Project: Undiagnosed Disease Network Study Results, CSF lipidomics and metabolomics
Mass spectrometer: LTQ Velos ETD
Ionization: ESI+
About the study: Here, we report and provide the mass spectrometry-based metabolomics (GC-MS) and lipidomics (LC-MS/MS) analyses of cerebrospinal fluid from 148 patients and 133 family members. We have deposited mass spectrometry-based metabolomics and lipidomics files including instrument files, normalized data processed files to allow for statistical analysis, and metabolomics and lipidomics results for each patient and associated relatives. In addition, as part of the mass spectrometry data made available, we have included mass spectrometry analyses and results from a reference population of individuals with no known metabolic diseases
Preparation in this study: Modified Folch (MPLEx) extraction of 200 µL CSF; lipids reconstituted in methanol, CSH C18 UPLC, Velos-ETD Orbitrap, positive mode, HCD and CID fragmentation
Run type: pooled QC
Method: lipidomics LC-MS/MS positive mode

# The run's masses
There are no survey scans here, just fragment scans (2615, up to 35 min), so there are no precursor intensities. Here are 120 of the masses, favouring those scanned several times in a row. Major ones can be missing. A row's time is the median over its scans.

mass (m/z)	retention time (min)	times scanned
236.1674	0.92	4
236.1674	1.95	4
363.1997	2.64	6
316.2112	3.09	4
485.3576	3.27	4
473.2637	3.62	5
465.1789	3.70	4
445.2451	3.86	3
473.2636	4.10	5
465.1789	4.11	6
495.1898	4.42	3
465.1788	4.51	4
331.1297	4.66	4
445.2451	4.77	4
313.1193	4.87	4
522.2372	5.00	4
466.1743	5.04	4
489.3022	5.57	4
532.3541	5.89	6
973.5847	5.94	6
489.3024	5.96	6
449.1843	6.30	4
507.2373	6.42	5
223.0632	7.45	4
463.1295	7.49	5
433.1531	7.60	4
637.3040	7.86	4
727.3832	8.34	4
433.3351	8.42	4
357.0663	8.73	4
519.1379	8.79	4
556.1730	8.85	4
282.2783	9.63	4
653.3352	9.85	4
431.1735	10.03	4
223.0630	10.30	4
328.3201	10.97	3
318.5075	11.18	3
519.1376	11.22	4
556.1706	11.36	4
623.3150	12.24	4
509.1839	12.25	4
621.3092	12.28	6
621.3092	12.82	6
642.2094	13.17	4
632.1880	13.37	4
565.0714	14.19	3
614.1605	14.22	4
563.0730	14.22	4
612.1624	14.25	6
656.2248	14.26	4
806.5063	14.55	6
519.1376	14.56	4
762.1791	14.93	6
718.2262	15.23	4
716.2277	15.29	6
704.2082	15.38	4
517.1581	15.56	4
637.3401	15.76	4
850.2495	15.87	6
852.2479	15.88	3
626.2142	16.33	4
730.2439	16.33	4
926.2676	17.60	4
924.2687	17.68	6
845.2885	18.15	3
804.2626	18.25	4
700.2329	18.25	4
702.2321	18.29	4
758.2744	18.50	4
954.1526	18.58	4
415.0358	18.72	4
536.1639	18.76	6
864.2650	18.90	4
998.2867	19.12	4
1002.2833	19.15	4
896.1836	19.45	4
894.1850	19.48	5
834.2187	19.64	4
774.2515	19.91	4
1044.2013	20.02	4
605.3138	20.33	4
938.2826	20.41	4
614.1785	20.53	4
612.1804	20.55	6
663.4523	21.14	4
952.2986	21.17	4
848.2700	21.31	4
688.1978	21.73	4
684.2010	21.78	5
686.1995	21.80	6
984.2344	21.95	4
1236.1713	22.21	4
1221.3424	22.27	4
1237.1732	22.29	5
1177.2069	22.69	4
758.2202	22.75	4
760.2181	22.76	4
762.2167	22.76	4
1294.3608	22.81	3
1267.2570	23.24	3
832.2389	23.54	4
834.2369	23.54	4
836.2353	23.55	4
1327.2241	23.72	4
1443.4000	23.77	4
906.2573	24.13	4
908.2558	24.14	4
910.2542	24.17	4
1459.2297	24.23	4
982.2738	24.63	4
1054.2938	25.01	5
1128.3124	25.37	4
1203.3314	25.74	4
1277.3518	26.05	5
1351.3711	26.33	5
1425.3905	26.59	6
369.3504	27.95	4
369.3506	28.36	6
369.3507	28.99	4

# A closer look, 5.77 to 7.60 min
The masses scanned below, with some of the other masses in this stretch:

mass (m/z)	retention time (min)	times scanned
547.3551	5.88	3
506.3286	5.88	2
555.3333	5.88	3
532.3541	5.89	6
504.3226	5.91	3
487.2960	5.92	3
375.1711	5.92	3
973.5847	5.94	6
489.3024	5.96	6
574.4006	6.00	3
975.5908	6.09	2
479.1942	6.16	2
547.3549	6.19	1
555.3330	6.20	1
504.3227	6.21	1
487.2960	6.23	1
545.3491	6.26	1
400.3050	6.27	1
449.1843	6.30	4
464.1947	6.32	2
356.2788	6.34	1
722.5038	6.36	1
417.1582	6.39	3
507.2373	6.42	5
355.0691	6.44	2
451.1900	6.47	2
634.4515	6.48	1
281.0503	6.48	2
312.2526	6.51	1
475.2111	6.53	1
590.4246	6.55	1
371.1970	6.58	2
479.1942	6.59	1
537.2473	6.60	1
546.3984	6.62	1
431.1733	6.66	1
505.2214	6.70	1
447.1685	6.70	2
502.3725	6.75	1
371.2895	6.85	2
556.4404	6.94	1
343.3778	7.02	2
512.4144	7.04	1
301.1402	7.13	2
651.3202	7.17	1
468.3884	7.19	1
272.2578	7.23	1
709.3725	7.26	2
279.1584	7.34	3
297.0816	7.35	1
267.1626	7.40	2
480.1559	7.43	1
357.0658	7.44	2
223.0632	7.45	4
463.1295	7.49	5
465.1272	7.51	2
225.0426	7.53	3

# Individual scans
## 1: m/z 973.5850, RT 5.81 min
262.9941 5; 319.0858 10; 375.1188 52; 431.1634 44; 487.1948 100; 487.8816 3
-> Best ion formula, uncertain: C58H87O8P2+. A better scan would help confirm this. (p = 0.81)

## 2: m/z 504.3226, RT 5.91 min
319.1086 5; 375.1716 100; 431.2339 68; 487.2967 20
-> Tentatively CC(C)(C)c1cc2c(c(C(C)(C)C)c1)OP(=O)(O)Oc1c(cc(C(C)(C)C)cc1C(C)(C)C)C2 (C29H43O4P, [M+NH4]+). (p = 0.62).
Peak assignments: 319.1086 C17H20O4P+; 375.1716 C21H28O4P+; 431.2339 C25H36O4P+ loss of C4H11N; 487.2967 C29H44O4P+ loss of NH3
Candidates for C29H43O4P [M+NH4]+, with the chance of each: CC(C)(C)c1cc2c(c(C(C)(C)C)c1)OP(=O)(O)Oc1c(cc(C(C)(C)C)cc1C(C)(C)C)C2 (62%); none of these (38%)

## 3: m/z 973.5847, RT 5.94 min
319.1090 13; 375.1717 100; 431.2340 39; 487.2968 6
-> Elutes with scan 2, and the two masses fit one molecule, C29H43O4P, as [M+NH4]+ there and [2M+H]+ here. So this ion is probably C58H87O8P2+.

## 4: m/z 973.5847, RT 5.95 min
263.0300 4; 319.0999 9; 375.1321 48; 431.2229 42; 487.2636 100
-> Appears at about the same time as scan 2, and together they fit one molecule, C29H43O4P, as [M+NH4]+ there and [2M+H]+ here. That would make the ion C58H87O8P2+.

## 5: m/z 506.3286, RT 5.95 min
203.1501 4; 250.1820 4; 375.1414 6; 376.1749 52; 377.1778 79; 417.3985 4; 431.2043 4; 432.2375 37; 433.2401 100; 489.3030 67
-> Best ion formula, uncertain: C29H47NO4P+. What was isolated is the M+2 isotope of that ion. (p = 0.65)

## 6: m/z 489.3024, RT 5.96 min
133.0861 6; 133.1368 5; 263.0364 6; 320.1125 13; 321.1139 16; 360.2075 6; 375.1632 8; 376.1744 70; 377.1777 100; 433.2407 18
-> Best ion formula, uncertain: C29H44O4P+. What was isolated is the M+2 isotope of that ion.

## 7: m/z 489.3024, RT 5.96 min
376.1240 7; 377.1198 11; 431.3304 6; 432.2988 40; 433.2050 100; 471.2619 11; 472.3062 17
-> Best ion formula, uncertain: C29H44O4P+. What was isolated is the M+2 isotope of that ion.

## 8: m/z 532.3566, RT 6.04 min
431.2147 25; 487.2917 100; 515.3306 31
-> Ranked ion formulas (unconfirmed): C38H46NO+ 0.39; C30H50N3O3S+ 0.14; C26H50N3O8+ 0.12. Losses from the precursor: NH3 to 515.3306.

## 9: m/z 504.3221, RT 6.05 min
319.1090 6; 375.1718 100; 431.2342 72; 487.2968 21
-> Tentatively CC(C)(C)c1cc2c(c(C(C)(C)C)c1)OP(=O)(O)Oc1c(cc(C(C)(C)C)cc1C(C)(C)C)C2 (C29H43O4P, [M+NH4]+). (p = 0.62).
Peak assignments: 319.1090 C17H20O4P+; 375.1718 C21H28O4P+; 431.2342 C25H36O4P+ loss of C4H11N; 487.2968 C29H44O4P+ loss of NH3
Candidates for C29H43O4P [M+NH4]+, with the chance of each: CC(C)(C)c1cc2c(c(C(C)(C)C)c1)OP(=O)(O)Oc1c(cc(C(C)(C)C)cc1C(C)(C)C)C2 (62%); none of these (38%)

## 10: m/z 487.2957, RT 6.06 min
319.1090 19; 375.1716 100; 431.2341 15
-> Tentatively CC(C)(C)c1cc2c(c(C(C)(C)C)c1)OP(=O)(O)Oc1c(cc(C(C)(C)C)cc1C(C)(C)C)C2 (C29H43O4P, [M+H]+). (p = 0.54). Class: Organic phosphoric acids and derivatives.
Peak assignments: 319.1090 C17H20O4P+; 375.1716 C21H28O4P+; 431.2341 C25H36O4P+ loss of C4H8
Candidates for C29H43O4P [M+H]+, with the chance of each: CC(C)(C)c1cc2c(c(C(C)(C)C)c1)OP(=O)(O)Oc1c(cc(C(C)(C)C)cc1C(C)(C)C)C2 (54%); CC(C)(C)c1ccc2c(C(C)(C)C)c1Cc1c(C(C)(C)C)ccc(c1C(C)(C)C)OP(=O)(O)O2 (4%); COP1(=O)Oc2c(cc(C(C)(C)C)cc2C(C)(C)C)-c2cc(C(C)(C)C)cc(C(C)(C)C)c2O1 (4%); CC(C)(C)c1cc2c(c(C(C)(C)C)c1)Cc1c(cc(C(C)(C)C)cc1C(C)(C)C)OP(=O)(O)O2 (4%); none of these (34%)

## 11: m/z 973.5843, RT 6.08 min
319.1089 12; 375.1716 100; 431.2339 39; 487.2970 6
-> Appears at about the same time as scan 2, and together they fit one molecule, C29H43O4P, as [M+NH4]+ there and [2M+H]+ here. The ion is then C58H87O8P2+.

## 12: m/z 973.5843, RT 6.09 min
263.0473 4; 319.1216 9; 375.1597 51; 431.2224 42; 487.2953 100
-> Comes out with scan 2, and the two masses fit one molecule, C29H43O4P, as [M+NH4]+ there and [2M+H]+ here. The ion is then C58H87O8P2+.
Peak assignments: 319.1216 C14H25O4P2+

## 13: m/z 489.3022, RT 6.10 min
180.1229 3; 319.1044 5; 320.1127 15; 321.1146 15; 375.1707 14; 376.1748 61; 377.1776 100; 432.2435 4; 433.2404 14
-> Best ion formula, uncertain: C29H44O4P+. What was isolated is the M+2 isotope of that ion.

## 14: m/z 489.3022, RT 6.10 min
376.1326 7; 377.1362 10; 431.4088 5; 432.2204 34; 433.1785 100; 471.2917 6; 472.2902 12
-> Best ion formula, uncertain: C29H44O4P+. What was isolated is the M+2 isotope of that ion.

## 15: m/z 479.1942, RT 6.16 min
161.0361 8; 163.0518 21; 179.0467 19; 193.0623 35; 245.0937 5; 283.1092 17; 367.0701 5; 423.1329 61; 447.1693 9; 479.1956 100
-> Best ion formula, uncertain: C21H37O8P2+. (p = 0.58).
Peak assignments: 161.0361 C6H10O3P+; 163.0518 C6H12O3P+; 179.0467 C6H12O4P+; 193.0623 C7H14O4P+; 245.0937 C11H18O4P+; 283.1092 C14H20O4P+; 367.0701 C13H21O8P2+; 423.1329 C17H29O8P2+ loss of C4H8; 447.1693 C20H33O7P2+ loss of CH4O; 479.1956 C21H37O8P2+ precursor

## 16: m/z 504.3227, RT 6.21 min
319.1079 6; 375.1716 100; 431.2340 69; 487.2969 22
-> Tentatively CC(C)(C)c1cc2c(c(C(C)(C)C)c1)OP(=O)(O)Oc1c(cc(C(C)(C)C)cc1C(C)(C)C)C2 (C29H43O4P, [M+NH4]+). (p = 0.62).
Peak assignments: 319.1079 C17H20O4P+; 375.1716 C21H28O4P+; 431.2340 C25H36O4P+ loss of C4H11N; 487.2969 C29H44O4P+ loss of NH3
Candidates for C29H43O4P [M+NH4]+, with the chance of each: CC(C)(C)c1cc2c(c(C(C)(C)C)c1)OP(=O)(O)Oc1c(cc(C(C)(C)C)cc1C(C)(C)C)C2 (62%); none of these (38%)

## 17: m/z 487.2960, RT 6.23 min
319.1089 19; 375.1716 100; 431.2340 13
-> Tentatively CC(C)(C)c1cc2c(c(C(C)(C)C)c1)OP(=O)(O)Oc1c(cc(C(C)(C)C)cc1C(C)(C)C)C2 (C29H43O4P, [M+H]+). (p = 0.54). Class: Organic phosphoric acids and derivatives.
Peak assignments: 319.1089 C17H20O4P+; 375.1716 C21H28O4P+; 431.2340 C25H36O4P+ loss of C4H8
Candidates for C29H43O4P [M+H]+, with the chance of each: CC(C)(C)c1cc2c(c(C(C)(C)C)c1)OP(=O)(O)Oc1c(cc(C(C)(C)C)cc1C(C)(C)C)C2 (54%); CC(C)(C)c1ccc2c(C(C)(C)C)c1Cc1c(C(C)(C)C)ccc(c1C(C)(C)C)OP(=O)(O)O2 (4%); COP1(=O)Oc2c(cc(C(C)(C)C)cc2C(C)(C)C)-c2cc(C(C)(C)C)cc(C(C)(C)C)c2O1 (4%); CC(C)(C)c1cc2c(c(C(C)(C)C)c1)Cc1c(cc(C(C)(C)C)cc1C(C)(C)C)OP(=O)(O)O2 (4%); none of these (34%)

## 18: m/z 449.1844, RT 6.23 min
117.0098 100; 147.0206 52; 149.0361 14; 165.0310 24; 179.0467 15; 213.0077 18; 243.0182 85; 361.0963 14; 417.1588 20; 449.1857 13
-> Best ion formula, uncertain: C20H35O7P2+. (p = 0.58).
Peak assignments: 147.0206 C5H8O3P+; 149.0361 C5H10O3P+; 165.0310 C5H10O4P+; 179.0467 C6H12O4P+; 213.0077 C5H11O5P2+; 243.0182 C6H13O6P2+; 361.0963 C15H23O6P2+ loss of C5H12O; 417.1588 C19H31O6P2+ loss of CH4O; 449.1857 C20H35O7P2+ precursor

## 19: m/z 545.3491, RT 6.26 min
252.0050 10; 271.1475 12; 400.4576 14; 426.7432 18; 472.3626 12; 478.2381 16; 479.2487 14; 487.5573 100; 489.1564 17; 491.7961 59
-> Best ion formula, uncertain: C31H50N2O4P+. Another ion of the same compound would help confirm this. Some main peaks are unassigned, so the spectrum may be mixed.

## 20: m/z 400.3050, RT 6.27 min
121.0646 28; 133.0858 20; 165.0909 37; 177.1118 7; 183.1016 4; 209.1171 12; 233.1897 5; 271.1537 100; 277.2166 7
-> Tentatively Triton X-45(n=4), CC(C)(C)CC(C)(C)c1ccc(OCCOCCOCCOCCO)cc1 (C22H38O5, [M+NH4]+). (p = 0.64).
Peak assignments: 121.0646 C8H9O+; 165.0909 C10H13O2+; 209.1171 C12H17O3+; 271.1537 C14H23O5+
Candidates for C22H38O5 [M+NH4]+, with the chance of each: Triton X-45(n=4), CC(C)(C)CC(C)(C)c1ccc(OCCOCCOCCOCCO)cc1 (64%); CCCCCC(C)(C)c1ccc(OCCOCCOCCOCCO)cc1 (4%); none of these (32%)

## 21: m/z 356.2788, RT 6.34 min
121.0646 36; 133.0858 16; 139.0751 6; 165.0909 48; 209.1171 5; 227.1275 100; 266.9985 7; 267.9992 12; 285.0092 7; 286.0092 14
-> [M+NH4]+ of C20H34O4; a weak lead is CC(C)(C)CC(C)(C)c1ccc(OCCOCCOCCO)cc1 or something close to it. (p = 0.52). Class: Benzene and substituted derivatives.
Peak assignments: 121.0646 C8H9O+; 139.0751 C8H11O2+; 165.0909 C10H13O2+; 227.1275 C12H19O4+
Candidates for C20H34O4 [M+NH4]+, with the chance of each: CC(C)(C)CC(C)(C)c1ccc(OCCOCCOCCO)cc1 (41%); CCCCCC(C)(C)c1ccc(OCCOCCOCCO)cc1 (6%); none of these (53%)

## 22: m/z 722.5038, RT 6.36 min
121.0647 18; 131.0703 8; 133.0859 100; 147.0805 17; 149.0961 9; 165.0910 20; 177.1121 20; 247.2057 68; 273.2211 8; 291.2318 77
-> [M+NH4]+ of C37H68O12; a weak lead is CCCCCCCCCc1ccc(OCCOCCOCCOCCOCCOCCOCCOCCOCCOCCOCCO)cc1 or something close to it. (p = 0.53). Class: Phenol ethers.
Peak assignments: 121.0647 C8H9O+; 131.0703 C6H11O3+; 133.0859 C6H13O3+; 147.0805 C10H11O+; 149.0961 C10H13O+; 165.0910 C10H13O2+; 177.1121 C8H17O4+; 247.2057 C17H27O+; 273.2211 C19H29O+; 291.2318 C19H31O2+
Candidates for C37H68O12 [M+NH4]+, with the chance of each: CCCCCCCCCc1ccc(OCCOCCOCCOCCOCCOCCOCCOCCOCCOCCOCCO)cc1 (39%); CCCCCCC(C)(C)c1ccc(OCCOCCOCCOCCOCCOCCOCCOCCOCCOCCOCCO)cc1 (5%); CCC(C)CCC(CC)c1ccc(OCCOCCOCCOCCOCCOCCOCCOCCOCCOCCOCCO)cc1 (5%); CCCCCC(C)(CC)c1ccc(OCCOCCOCCOCCOCCOCCOCCOCCOCCOCCOCCO)cc1 (4%); none of these (47%)

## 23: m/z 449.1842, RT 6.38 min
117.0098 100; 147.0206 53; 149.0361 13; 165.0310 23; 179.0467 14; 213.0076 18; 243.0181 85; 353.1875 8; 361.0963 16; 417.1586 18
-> Best ion formula, uncertain: C20H35O7P2+. (p = 0.58).
Peak assignments: 147.0206 C5H8O3P+; 149.0361 C5H10O3P+; 165.0310 C5H10O4P+; 179.0467 C6H12O4P+; 213.0076 C5H11O5P2+; 243.0181 C6H13O6P2+; 353.1875 C19H30O4P+ loss of CH5O3P; 361.0963 C15H23O6P2+ loss of C5H12O; 417.1586 C19H31O6P2+ loss of CH4O

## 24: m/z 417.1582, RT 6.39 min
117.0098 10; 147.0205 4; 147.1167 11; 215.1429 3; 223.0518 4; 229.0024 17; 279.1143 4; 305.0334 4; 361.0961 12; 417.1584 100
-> Tentatively CC(C)(C)c1ccc(OP2OCC3(COP(O)OC3)CO2)c(C(C)(C)C)c1 (C19H30O6P2, [M+H]+). (p = 0.58).
Peak assignments: 147.0205 C5H8O3P+; 147.1167 C11H15+; 215.1429 C15H19O+; 229.0024 C5H11O6P2+; 305.0334 C11H15O6P2+; 361.0961 C15H23O6P2+ loss of C4H8; 417.1584 C19H31O6P2+ precursor
Candidates for C19H30O6P2 [M+H]+, with the chance of each: CC(C)(C)c1ccc(OP2OCC3(COP(O)OC3)CO2)c(C(C)(C)C)c1 (58%); none of these (42%)

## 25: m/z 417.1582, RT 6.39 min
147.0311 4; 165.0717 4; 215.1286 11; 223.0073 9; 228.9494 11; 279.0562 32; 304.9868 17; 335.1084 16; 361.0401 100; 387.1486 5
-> Best ion formula, uncertain: C19H31O6P2+. A better scan would help confirm this. Some main peaks are unassigned, so the spectrum may be mixed.

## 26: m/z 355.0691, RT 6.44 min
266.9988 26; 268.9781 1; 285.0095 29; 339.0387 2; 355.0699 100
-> Likely siloxane background ion. (p = 0.95)

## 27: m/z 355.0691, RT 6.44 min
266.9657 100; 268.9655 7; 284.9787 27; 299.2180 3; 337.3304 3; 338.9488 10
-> Likely siloxane background ion. A better scan would help confirm this. (p = 0.93)

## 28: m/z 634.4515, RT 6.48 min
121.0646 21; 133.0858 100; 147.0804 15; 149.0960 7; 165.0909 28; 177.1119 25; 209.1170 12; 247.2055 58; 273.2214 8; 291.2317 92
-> Tentatively Nonoxynol-9, CCCCCCCCCc1ccc(OCCOCCOCCOCCOCCOCCOCCOCCOCCO)cc1 (C33H60O10, [M+NH4]+). (p = 0.52). Class: Phenol ethers.
Peak assignments: 121.0646 C8H9O+; 133.0858 C6H13O3+; 147.0804 C10H11O+; 149.0960 C10H13O+; 165.0909 C10H13O2+; 177.1119 C8H17O4+; 209.1170 C12H17O3+; 247.2055 C17H27O+; 273.2214 C19H29O+; 291.2317 C19H31O2+
Candidates for C33H60O10 [M+NH4]+, with the chance of each: Nonoxynol-9, CCCCCCCCCc1ccc(OCCOCCOCCOCCOCCOCCOCCOCCOCCO)cc1 (52%); CCC(C)CCC(CC)c1ccc(OCCOCCOCCOCCOCCOCCOCCOCCOCCO)cc1 (7%); CCC(C)CC(C)(CC)c1ccc(OCCOCCOCCOCCOCCOCCOCCOCCOCCO)cc1 (6%); CCCCCCC(C)(C)c1ccc(OCCOCCOCCOCCOCCOCCOCCOCCOCCO)cc1 (5%); none of these (30%)

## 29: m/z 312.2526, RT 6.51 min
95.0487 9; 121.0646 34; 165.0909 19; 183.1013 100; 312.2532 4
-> Tentatively NP-40, CC(C)(C)CC(C)(C)c1ccc(OCCOCCO)cc1 (C18H30O3, [M+NH4]+). (p = 0.50).
Peak assignments: 95.0487 C6H7O+; 121.0646 C8H9O+; 165.0909 C10H13O2+; 183.1013 C10H15O3+; 312.2532 C18H34NO3+ precursor
Candidates for C18H30O3 [M+NH4]+, with the chance of each: NP-40, CC(C)(C)CC(C)(C)c1ccc(OCCOCCO)cc1 (50%); none of these (50%)

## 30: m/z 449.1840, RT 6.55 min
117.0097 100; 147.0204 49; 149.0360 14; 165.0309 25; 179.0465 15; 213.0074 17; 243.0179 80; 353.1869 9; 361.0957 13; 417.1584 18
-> Best ion formula, uncertain: C20H35O7P2+. (p = 0.58).
Peak assignments: 147.0204 C5H8O3P+; 149.0360 C5H10O3P+; 165.0309 C5H10O4P+; 179.0465 C6H12O4P+; 213.0074 C5H11O5P2+; 243.0179 C6H13O6P2+; 353.1869 C19H30O4P+ loss of CH5O3P; 361.0957 C15H23O6P2+ loss of C5H12O; 417.1584 C19H31O6P2+ loss of CH4O

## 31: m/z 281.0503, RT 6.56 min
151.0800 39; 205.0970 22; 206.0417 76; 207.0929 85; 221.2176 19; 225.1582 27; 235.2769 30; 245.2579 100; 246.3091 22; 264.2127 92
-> No confident match or formula.

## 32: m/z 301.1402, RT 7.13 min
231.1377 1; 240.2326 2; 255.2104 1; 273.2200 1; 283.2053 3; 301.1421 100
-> Ion formula C16H22NaO4+; adduct and structure open. Another ion of the same compound would help confirm this.

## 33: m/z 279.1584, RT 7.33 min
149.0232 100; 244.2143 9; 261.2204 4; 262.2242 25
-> Ion C16H23O4+, likely [M+H]+ of C16H22O4; structure open. (p = 0.85). Class: Benzene and substituted derivatives. A better scan would help confirm this.
Peak assignments: 149.0232 C8H5O3+
Candidates for C16H22O4 [M+H]+, with the chance of each: Dibutyl phthalate, CCCCOC(=O)c1ccccc1C(=O)OCCCC (31%); Diisobutyl phthalate, CC(C)COC(=O)c1ccccc1C(=O)OCC(C)C (6%); Octyl hydrogen phthalate, CCCCCCCCOC(=O)c1ccccc1C(=O)O (6%); none of these (57%)

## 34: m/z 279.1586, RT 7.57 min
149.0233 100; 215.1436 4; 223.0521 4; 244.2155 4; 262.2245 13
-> Ion C16H23O4+, likely [M+H]+ of C16H22O4; structure open. (p = 0.75).
Peak assignments: 149.0233 C8H5O3+; 215.1436 C15H19O+ loss of CH2O2 + H2O

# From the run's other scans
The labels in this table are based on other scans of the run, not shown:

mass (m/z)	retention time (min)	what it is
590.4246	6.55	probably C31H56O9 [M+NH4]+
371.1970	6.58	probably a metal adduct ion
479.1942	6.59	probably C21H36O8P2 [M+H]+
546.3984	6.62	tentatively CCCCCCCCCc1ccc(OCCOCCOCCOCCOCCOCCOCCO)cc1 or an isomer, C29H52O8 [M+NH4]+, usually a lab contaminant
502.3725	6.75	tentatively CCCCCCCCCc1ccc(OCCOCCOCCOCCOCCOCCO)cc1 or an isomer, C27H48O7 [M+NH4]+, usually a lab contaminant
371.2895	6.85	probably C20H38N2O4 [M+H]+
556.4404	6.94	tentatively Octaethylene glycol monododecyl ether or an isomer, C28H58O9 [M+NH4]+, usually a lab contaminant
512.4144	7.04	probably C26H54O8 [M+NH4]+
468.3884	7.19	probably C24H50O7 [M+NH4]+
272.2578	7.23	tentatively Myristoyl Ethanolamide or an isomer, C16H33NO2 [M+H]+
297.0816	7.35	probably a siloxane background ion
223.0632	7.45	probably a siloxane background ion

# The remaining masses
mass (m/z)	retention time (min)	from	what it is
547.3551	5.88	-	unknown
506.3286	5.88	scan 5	perhaps an isotope peak of C29H47NO4P+
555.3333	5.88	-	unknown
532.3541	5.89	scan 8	unknown
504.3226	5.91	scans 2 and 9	tentatively CC(C)(C)c1cc2c(c(C(C)(C)C)c1)OP(=O)(O)Oc1c(cc(C(C)(C)C)cc1C(C)(C)C)C2, C29H43O4P [M+NH4]+, usually a lab contaminant
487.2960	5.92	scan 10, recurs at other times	tentatively CC(C)(C)c1cc2c(c(C(C)(C)C)c1)OP(=O)(O)Oc1c(cc(C(C)(C)C)cc1C(C)(C)C)C2, C29H43O4P [M+H]+, usually a lab contaminant (perhaps background, or a peak's tail)
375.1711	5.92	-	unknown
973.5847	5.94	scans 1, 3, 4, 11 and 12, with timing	probably [2M+H]+ of the molecule that gives 504.3226 (C29H43O4P), usually a lab contaminant
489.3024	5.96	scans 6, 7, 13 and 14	perhaps an isotope peak of C29H44O4P+
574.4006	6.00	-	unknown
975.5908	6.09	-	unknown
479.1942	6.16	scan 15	tentatively C21H37O8P2+
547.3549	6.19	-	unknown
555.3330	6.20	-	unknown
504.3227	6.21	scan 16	tentatively CC(C)(C)c1cc2c(c(C(C)(C)C)c1)OP(=O)(O)Oc1c(cc(C(C)(C)C)cc1C(C)(C)C)C2, C29H43O4P [M+NH4]+, usually a lab contaminant
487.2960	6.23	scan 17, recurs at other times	tentatively CC(C)(C)c1cc2c(c(C(C)(C)C)c1)OP(=O)(O)Oc1c(cc(C(C)(C)C)cc1C(C)(C)C)C2, C29H43O4P [M+H]+, usually a lab contaminant (perhaps background, or a peak's tail)
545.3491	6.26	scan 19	tentatively C31H50N2O4P+ (the spectrum may be mixed)
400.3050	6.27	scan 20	tentatively Triton X-45(n=4), C22H38O5 [M+NH4]+, usually a lab contaminant
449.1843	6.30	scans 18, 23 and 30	tentatively C20H35O7P2+
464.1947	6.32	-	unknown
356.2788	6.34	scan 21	tentatively CC(C)(C)CC(C)(C)c1ccc(OCCOCCOCCO)cc1 or an isomer, C20H34O4 [M+NH4]+, usually a lab contaminant
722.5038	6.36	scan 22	tentatively CCCCCCCCCc1ccc(OCCOCCOCCOCCOCCOCCOCCOCCOCCOCCOCCO)cc1 or an isomer, C37H68O12 [M+NH4]+, usually a lab contaminant
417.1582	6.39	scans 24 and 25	tentatively CC(C)(C)c1ccc(OP2OCC3(COP(O)OC3)CO2)c(C(C)(C)C)c1, C19H30O6P2 [M+H]+, usually a lab contaminant
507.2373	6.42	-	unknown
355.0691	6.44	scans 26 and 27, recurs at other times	probably a siloxane background ion (perhaps background, or a peak's tail)
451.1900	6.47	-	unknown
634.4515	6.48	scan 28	tentatively Nonoxynol-9, C33H60O10 [M+NH4]+, usually a lab contaminant
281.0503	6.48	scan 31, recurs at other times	unknown (perhaps background, or a peak's tail)
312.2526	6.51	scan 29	tentatively NP-40, C18H30O3 [M+NH4]+, usually a lab contaminant
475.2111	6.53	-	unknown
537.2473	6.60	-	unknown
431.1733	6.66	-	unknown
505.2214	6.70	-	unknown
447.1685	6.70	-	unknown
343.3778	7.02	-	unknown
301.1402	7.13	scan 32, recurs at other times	probably C16H22NaO4+ (perhaps background, or a peak's tail)
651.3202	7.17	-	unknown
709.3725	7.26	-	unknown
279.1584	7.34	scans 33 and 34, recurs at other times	probably C16H22O4 [M+H]+ (perhaps background, or a peak's tail)
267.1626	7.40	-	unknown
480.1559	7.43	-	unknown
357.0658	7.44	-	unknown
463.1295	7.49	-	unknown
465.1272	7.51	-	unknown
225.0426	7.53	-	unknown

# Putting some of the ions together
- At 5.91 min, 2 masses probably come from one molecule, tentatively CC(C)(C)c1cc2c(c(C(C)(C)C)c1)OP(=O)(O)Oc1c(cc(C(C)(C)C)cc1C(C)(C)C)C2 (C29H43O4P), usually a lab contaminant: 504.3226 [M+NH4]+ and 973.5847 [2M+H]+.